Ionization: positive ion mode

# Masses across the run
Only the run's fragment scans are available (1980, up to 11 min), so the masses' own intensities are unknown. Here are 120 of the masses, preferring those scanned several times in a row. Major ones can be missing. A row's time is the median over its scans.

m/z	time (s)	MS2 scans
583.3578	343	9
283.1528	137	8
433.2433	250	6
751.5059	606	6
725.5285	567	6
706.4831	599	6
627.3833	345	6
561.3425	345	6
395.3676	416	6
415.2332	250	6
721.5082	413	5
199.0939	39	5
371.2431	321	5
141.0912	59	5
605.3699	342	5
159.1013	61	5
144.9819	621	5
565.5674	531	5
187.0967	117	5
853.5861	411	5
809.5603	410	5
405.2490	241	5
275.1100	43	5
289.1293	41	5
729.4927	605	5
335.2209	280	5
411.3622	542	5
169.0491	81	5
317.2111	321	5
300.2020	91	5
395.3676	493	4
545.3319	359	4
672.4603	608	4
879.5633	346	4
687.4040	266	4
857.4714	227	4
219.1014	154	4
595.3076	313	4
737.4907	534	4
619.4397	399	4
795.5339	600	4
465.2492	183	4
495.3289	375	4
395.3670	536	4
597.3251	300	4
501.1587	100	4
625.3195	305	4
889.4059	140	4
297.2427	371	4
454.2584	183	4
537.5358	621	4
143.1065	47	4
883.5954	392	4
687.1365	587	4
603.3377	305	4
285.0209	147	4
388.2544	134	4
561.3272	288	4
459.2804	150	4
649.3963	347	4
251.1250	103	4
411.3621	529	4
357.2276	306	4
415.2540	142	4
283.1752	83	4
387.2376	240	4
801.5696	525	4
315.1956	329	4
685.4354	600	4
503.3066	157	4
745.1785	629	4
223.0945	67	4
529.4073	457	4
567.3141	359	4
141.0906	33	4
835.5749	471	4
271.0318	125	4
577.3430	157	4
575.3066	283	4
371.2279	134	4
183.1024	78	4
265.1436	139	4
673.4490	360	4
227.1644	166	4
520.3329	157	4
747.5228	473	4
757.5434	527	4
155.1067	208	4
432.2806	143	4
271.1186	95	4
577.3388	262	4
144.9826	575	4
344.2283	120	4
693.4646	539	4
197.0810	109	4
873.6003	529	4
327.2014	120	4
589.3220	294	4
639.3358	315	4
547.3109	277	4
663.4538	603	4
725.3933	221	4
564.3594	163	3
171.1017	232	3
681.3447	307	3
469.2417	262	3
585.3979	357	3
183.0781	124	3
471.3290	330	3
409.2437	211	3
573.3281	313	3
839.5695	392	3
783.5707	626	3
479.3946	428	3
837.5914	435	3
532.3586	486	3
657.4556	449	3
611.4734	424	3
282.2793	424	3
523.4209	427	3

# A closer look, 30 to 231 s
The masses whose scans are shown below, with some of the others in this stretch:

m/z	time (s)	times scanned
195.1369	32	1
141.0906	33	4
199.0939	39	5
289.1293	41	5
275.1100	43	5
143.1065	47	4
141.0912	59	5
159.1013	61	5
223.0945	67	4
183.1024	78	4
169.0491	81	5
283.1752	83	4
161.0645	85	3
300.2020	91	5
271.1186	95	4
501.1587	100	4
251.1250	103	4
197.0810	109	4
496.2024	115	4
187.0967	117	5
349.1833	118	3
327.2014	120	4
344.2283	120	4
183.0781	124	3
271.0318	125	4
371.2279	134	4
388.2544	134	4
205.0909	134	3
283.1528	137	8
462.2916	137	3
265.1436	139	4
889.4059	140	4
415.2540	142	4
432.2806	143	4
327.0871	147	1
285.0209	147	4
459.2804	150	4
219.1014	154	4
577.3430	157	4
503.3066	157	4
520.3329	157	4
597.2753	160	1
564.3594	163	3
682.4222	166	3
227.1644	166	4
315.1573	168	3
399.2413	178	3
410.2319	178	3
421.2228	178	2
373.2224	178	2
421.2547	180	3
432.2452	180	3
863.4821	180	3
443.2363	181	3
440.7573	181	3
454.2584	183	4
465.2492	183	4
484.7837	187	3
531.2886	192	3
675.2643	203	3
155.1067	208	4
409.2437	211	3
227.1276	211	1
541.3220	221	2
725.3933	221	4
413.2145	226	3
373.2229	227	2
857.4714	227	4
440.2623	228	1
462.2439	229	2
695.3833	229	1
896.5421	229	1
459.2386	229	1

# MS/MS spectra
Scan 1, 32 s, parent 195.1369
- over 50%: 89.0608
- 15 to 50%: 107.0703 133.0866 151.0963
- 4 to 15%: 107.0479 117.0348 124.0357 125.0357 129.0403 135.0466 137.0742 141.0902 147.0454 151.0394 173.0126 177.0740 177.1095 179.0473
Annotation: No confident formula. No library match.

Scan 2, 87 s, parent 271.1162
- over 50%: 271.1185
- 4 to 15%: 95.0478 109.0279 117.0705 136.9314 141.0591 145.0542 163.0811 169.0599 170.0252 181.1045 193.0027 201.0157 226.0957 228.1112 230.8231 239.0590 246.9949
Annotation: Losses from the precursor: HNCO to 228.1112, CH3NO to 226.0957. Fragments with one fitting formula: 117.0705 C9H9+. No confident formula. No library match.

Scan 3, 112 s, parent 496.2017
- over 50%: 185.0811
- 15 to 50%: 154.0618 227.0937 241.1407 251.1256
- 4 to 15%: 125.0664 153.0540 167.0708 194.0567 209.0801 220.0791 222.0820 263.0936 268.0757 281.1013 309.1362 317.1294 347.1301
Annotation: Ion formula C20H34NO13+; adduct and structure open.
Peak assignments: 153.0540 = C8H9O3+; 154.0618 = C8H10O3+•; 167.0708 = C9H11O3+; 185.0811 = C9H13O4+; 209.0801 = C11H13O4+; 227.0937 = C14H13NO2+•; 268.0757 = C19H10NO+

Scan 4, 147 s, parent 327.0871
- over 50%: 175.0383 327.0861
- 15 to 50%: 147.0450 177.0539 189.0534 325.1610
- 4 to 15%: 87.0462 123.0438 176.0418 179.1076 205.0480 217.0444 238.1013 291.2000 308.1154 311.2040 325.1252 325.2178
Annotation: Ion formula C18H15O6+; adduct and structure open.
Peak assignments: 123.0438 = C7H7O2+; 147.0450 = C9H7O2+; 175.0383 = C10H7O3+; 177.0539 = C10H9O3+; 327.0861 = C18H15O6+ precursor

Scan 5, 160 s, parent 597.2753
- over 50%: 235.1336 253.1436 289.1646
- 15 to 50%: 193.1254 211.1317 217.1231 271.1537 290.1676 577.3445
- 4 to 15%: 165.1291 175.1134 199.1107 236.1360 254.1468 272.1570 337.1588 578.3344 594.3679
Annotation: C26H45O15+; most likely C26H44O15 as [M+H]+. No structure assigned.
Peak assignments: 217.1231 = C14H17O2+; 235.1336 = C14H19O3+; 253.1436 = C14H21O4+; 271.1537 = C14H23O5+; 289.1646 = C14H25O6+

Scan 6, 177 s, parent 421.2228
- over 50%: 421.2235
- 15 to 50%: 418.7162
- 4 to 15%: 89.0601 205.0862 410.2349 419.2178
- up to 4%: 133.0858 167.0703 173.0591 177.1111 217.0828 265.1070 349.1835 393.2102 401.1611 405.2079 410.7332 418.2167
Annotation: Fragments with one fitting formula: 133.0858 C6H13O3+, 89.0601 C4H9O2+. No confident formula. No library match.

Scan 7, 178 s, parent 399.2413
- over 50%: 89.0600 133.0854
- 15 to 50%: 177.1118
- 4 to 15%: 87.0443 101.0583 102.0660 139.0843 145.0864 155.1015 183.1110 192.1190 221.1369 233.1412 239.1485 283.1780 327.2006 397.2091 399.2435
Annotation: Fragments with one fitting formula: 145.0864 C7H13O3+, 102.0660 C3H8N3O+, 89.0600 C4H9O2+, 87.0443 C4H7O2+. No confident formula. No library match.

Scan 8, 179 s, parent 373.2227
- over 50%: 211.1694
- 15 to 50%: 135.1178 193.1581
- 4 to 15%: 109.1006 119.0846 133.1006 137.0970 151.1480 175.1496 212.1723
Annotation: [M+H]+ of C19H32O7; a weak lead is CC1=C(CCC(C)OC2OC(CO)C(O)C(O)C2O)C(C)(C)CC(=O)C1 or something close to it.
Peak assignments: 109.1006 = C8H13+; 119.0846 = C9H11+; 133.1006 = C10H13+; 135.1178 = C10H15+; 137.0970 = C9H13O+; 151.1480 = C11H19+; 193.1581 = C13H21O+; 211.1694 = C13H23O2+

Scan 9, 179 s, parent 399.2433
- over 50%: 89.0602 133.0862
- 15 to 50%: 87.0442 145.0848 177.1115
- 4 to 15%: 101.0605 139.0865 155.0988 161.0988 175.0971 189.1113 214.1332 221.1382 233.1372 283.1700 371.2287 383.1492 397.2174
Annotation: Fragments with one fitting formula: 139.0865 C7H11N2O+, 133.0862 C6H13O3+, 89.0602 C4H9O2+, 87.0442 C4H7O2+. No confident formula. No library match.

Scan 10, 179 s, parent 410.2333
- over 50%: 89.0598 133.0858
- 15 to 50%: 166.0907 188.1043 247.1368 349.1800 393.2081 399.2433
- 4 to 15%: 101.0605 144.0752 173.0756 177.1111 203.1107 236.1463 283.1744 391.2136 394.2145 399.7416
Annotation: Losses from the precursor: NH3 to 393.2081. Fragments with one fitting formula: 133.0858 C6H13O3+, 89.0598 C4H9O2+. No confident formula. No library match.

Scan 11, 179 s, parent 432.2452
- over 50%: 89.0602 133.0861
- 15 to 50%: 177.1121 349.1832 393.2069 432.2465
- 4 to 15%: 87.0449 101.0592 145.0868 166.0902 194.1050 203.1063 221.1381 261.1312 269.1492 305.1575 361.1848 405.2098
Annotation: Fragments with one fitting formula: 133.0861 C6H13O3+, 89.0602 C4H9O2+. No confident formula. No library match.

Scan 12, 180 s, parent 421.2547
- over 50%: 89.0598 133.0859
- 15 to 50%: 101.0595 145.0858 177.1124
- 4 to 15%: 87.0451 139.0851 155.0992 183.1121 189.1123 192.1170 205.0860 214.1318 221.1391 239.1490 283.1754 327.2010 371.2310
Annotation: Fragments with one fitting formula: 145.0858 C7H13O3+, 133.0859 C6H13O3+, 89.0598 C4H9O2+. Candidate ion formulas, none certain: C19H37N2O8+, score 0.48. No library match.

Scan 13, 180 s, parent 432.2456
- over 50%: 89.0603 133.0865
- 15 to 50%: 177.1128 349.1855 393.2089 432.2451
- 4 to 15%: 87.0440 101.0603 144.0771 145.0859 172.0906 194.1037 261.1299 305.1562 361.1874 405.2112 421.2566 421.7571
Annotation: Fragments with one fitting formula: 145.0859 C7H13O3+, 133.0865 C6H13O3+, 101.0603 C5H9O2+, 89.0603 C4H9O2+, 87.0440 C4H7O2+. No confident formula. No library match.

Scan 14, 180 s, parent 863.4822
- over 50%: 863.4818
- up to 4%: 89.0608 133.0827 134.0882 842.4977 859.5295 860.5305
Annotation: Best ion formula, uncertain: C37H76NaO20+. Another ion of the same compound would help confirm this.

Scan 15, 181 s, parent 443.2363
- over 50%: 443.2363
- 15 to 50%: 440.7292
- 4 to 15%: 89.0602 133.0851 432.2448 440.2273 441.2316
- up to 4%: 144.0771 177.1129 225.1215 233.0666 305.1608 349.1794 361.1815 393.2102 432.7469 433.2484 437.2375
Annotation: Fragments with one fitting formula: 89.0602 C4H9O2+. No confident formula. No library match.

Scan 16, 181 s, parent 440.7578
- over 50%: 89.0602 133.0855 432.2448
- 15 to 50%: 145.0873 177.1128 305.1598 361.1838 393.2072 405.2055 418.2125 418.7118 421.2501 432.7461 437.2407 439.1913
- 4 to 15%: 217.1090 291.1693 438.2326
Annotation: Fragments with one fitting formula: 89.0602 C4H9O2+. No confident formula. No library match.

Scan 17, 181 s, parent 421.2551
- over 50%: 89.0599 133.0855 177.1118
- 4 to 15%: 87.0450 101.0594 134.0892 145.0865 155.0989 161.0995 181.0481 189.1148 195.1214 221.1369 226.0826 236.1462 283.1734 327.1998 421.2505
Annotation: Fragments with one fitting formula: 145.0865 C7H13O3+, 89.0599 C4H9O2+. No confident formula. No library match.

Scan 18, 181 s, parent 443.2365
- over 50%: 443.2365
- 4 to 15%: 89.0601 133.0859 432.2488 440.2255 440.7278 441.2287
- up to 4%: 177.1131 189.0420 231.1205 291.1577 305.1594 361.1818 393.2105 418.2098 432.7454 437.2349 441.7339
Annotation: Fragments with one fitting formula: 133.0859 C6H13O3+, 89.0601 C4H9O2+. No confident formula. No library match.

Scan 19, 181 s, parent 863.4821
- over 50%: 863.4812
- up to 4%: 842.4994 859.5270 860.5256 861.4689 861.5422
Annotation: Best ion formula, uncertain: C37H76NaO20+. Another ion of the same compound would help confirm this.

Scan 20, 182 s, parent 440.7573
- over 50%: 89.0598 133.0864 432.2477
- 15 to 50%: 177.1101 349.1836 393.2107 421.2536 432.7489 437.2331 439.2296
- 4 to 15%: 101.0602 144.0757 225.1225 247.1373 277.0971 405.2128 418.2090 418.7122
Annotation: Fragments with one fitting formula: 133.0864 C6H13O3+, 101.0602 C5H9O2+, 89.0598 C4H9O2+. No confident formula. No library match.

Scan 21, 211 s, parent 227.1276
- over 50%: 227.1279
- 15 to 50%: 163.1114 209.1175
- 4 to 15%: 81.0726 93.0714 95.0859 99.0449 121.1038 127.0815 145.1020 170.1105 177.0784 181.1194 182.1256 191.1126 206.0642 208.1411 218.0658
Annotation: Ion formula C12H19O4+; adduct and structure open. May be an in-source fragment.
Peak assignments: 95.0859 = C7H11+; 99.0449 = C5H7O2+; 145.1020 = C11H13+; 163.1114 = C11H15O+; 209.1175 = C12H17O3+; 227.1279 = C12H19O4+ precursor

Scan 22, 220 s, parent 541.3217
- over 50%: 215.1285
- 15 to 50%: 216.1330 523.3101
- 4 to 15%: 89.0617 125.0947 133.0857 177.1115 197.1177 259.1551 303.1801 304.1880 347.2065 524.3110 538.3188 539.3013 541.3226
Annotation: C25H49O12+; most likely C25H48O12 as [M+H]+. No structure assigned.
Peak assignments: 133.0857 = C6H13O3+; 177.1115 = C8H17O4+; 197.1177 = C11H17O3+; 215.1285 = C11H19O4+; 259.1551 = C13H23O5+; 303.1801 = C15H27O6+; 347.2065 = C17H31O7+; 523.3101 = C25H47O11+; 541.3226 = C25H49O12+ precursor
Possible structures for C25H48O12 [M+H]+ (probability): O=C(O)CCCCCCCC(=O)OCCOCCOCCOCCOCCOCCOCCOCCO (in silico): 0.19; not listed: 0.81

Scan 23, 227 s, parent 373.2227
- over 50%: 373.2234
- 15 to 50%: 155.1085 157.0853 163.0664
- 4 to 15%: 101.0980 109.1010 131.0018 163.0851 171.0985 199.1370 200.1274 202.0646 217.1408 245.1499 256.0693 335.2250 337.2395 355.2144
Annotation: Best ion formula, uncertain: C19H33O7+. This scan alone may not settle the call.

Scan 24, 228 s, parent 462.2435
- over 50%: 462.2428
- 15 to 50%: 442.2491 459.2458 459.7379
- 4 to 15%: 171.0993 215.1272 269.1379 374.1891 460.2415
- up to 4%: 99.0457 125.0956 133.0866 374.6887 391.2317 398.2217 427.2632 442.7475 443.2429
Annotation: Fragments with one fitting formula: 133.0866 C6H13O3+. No confident formula. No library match.

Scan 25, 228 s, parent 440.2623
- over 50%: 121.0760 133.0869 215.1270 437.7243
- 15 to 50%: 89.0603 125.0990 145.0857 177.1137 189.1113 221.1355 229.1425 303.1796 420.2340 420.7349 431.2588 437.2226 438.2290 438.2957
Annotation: Fragments with one fitting formula: 121.0760 C7H9N2+, 89.0603 C4H9O2+. No confident formula. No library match.

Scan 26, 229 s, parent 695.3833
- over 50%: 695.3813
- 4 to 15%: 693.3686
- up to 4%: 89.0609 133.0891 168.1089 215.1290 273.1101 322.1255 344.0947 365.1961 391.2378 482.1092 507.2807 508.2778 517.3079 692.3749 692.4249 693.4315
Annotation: Ion formula C31H60NaO15+; adduct and structure open. Another ion of the same compound would help confirm this.

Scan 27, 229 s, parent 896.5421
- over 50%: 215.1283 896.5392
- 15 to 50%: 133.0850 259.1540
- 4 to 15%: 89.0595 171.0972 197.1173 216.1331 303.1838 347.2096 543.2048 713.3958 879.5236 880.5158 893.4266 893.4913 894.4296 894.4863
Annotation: Best ion formula, uncertain: C40H82NO20+.
Peak assignments: 89.0595 = C4H9O2+; 133.0850 = C6H13O3+; 197.1173 = C11H17O3+; 215.1283 = C11H19O4+; 259.1540 = C13H23O5+; 303.1838 = C18H25NO3+•; 896.5392 = C40H82NO20+ precursor
Possible structures for C40H78O20 [M+NH4]+ (probability): O=C(O)CCCCCCCC(=O)OCCOCCOCCOCCOCCOCCOCCOCCOCCOCCOCCOCCOCCOCCOCC(O)CO (in silico): 0.20; not listed: 0.80

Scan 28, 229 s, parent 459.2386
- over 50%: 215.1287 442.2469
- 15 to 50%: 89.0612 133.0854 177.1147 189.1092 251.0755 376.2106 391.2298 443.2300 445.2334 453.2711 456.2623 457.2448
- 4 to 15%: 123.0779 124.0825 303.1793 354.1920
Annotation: Best ion formula, uncertain: C26H35O7+. This scan alone may not settle the call.

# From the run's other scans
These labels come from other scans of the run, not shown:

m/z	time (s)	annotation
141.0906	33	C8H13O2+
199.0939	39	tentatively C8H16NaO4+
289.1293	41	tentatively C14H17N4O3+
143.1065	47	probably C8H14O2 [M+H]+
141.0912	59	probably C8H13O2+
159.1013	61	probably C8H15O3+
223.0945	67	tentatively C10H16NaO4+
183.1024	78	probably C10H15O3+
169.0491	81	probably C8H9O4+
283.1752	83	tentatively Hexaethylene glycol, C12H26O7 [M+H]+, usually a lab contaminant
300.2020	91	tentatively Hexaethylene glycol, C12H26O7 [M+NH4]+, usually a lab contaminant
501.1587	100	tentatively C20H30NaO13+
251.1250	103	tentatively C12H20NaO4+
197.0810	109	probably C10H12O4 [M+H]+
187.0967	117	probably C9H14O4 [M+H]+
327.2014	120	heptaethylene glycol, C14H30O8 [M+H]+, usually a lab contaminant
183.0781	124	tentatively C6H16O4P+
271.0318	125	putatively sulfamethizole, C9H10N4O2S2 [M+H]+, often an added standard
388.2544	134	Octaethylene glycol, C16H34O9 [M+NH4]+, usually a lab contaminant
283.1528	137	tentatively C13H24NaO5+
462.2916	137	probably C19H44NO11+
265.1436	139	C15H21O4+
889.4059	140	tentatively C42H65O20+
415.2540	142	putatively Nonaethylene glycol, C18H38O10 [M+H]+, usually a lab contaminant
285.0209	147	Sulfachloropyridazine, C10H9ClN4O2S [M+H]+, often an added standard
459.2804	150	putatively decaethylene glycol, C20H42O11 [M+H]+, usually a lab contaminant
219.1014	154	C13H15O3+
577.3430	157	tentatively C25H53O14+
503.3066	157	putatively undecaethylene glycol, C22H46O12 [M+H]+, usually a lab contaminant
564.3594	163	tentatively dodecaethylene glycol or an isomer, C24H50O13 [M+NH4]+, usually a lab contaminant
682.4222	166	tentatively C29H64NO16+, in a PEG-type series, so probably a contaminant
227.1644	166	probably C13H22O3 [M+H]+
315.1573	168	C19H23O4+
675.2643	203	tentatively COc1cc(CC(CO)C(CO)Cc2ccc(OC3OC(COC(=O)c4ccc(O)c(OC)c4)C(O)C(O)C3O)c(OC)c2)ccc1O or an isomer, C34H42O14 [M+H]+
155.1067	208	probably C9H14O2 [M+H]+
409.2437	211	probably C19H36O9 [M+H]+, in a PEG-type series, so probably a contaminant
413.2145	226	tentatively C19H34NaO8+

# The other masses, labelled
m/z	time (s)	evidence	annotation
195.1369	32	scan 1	unlabelled
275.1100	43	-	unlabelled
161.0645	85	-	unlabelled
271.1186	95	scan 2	unlabelled
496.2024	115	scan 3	C20H34NO13+
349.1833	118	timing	probably [M+Na]+ of the molecule that gives 327.2014 (heptaethylene glycol), usually a lab contaminant
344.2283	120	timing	probably [M+NH4]+ of the molecule that gives 327.2014 (heptaethylene glycol), usually a lab contaminant
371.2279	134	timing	probably [M+H]+ of the molecule that gives 388.2544 (Octaethylene glycol), usually a lab contaminant
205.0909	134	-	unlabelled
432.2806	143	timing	probably [M+NH4]+ of the molecule that gives 415.2540 (putatively Nonaethylene glycol), usually a lab contaminant
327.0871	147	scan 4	C18H15O6+
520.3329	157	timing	probably [M+NH4]+ of the molecule that gives 503.3066 (putatively undecaethylene glycol), usually a lab contaminant
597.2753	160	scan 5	probably C26H44O15 [M+H]+
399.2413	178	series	probably a PEG-type polymer or detergent, one of a series 44.026 Da apart in neutral mass
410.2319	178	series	probably a PEG-type polymer or detergent, one of a series 44.026 Da apart in neutral mass
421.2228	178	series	probably a PEG-type polymer or detergent, one of a series 44.026 Da apart in neutral mass
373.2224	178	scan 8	tentatively CC1=C(CCC(C)OC2OC(CO)C(O)C(O)C2O)C(C)(C)CC(=O)C1 or an isomer, C19H32O7 [M+H]+
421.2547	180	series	probably a PEG-type polymer or detergent, one of a series 44.026 Da apart in neutral mass
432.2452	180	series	probably a PEG-type polymer or detergent, one of a series 44.026 Da apart in neutral mass
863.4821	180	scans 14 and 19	tentatively C37H76NaO20+
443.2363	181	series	probably a PEG-type polymer or detergent, one of a series 44.026 Da apart in neutral mass
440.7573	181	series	probably a PEG-type polymer or detergent, one of a series 44.026 Da apart in neutral mass
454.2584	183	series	probably a PEG-type polymer or detergent, one of a series 44.026 Da apart in neutral mass
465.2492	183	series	probably a PEG-type polymer or detergent, one of a series 44.026 Da apart in neutral mass
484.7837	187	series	probably a PEG-type polymer or detergent, one of a series 44.026 Da apart in neutral mass
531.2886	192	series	probably a PEG-type polymer or detergent, one of a series 44.026 Da apart in neutral mass
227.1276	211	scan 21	C12H19O4+
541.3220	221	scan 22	probably C25H48O12 [M+H]+, in a PEG-type series, so probably a contaminant
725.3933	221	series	probably a PEG-type polymer or detergent, one of a series 44.026 Da apart in neutral mass
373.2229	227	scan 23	tentatively C19H33O7+
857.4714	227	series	probably a PEG-type polymer or detergent, one of a series 44.026 Da apart in neutral mass
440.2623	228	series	probably a PEG-type polymer or detergent, one of a series 44.026 Da apart in neutral mass
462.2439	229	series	probably a PEG-type polymer or detergent, one of a series 44.026 Da apart in neutral mass
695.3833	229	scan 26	probably C31H60NaO15+
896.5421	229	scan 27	tentatively C40H82NO20+
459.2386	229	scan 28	tentatively C26H35O7+

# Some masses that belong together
- At 120 s, 3 masses probably come from one molecule, heptaethylene glycol (C14H30O8), usually a lab contaminant: 327.2014 [M+H]+, 349.1833 [M+Na]+ and 344.2283 [M+NH4]+.
- At 134 s, 2 masses probably come from one molecule, Octaethylene glycol (C16H34O9), usually a lab contaminant: 388.2544 [M+NH4]+ and 371.2279 [M+H]+.
- At 142 s, 2 masses probably come from one molecule, putatively Nonaethylene glycol (C18H38O10), usually a lab contaminant: 415.2540 [M+H]+ and 432.2806 [M+NH4]+.
- At 157 s, 2 masses probably come from one molecule, putatively undecaethylene glycol (C22H46O12), usually a lab contaminant: 503.3066 [M+H]+ and 520.3329 [M+NH4]+.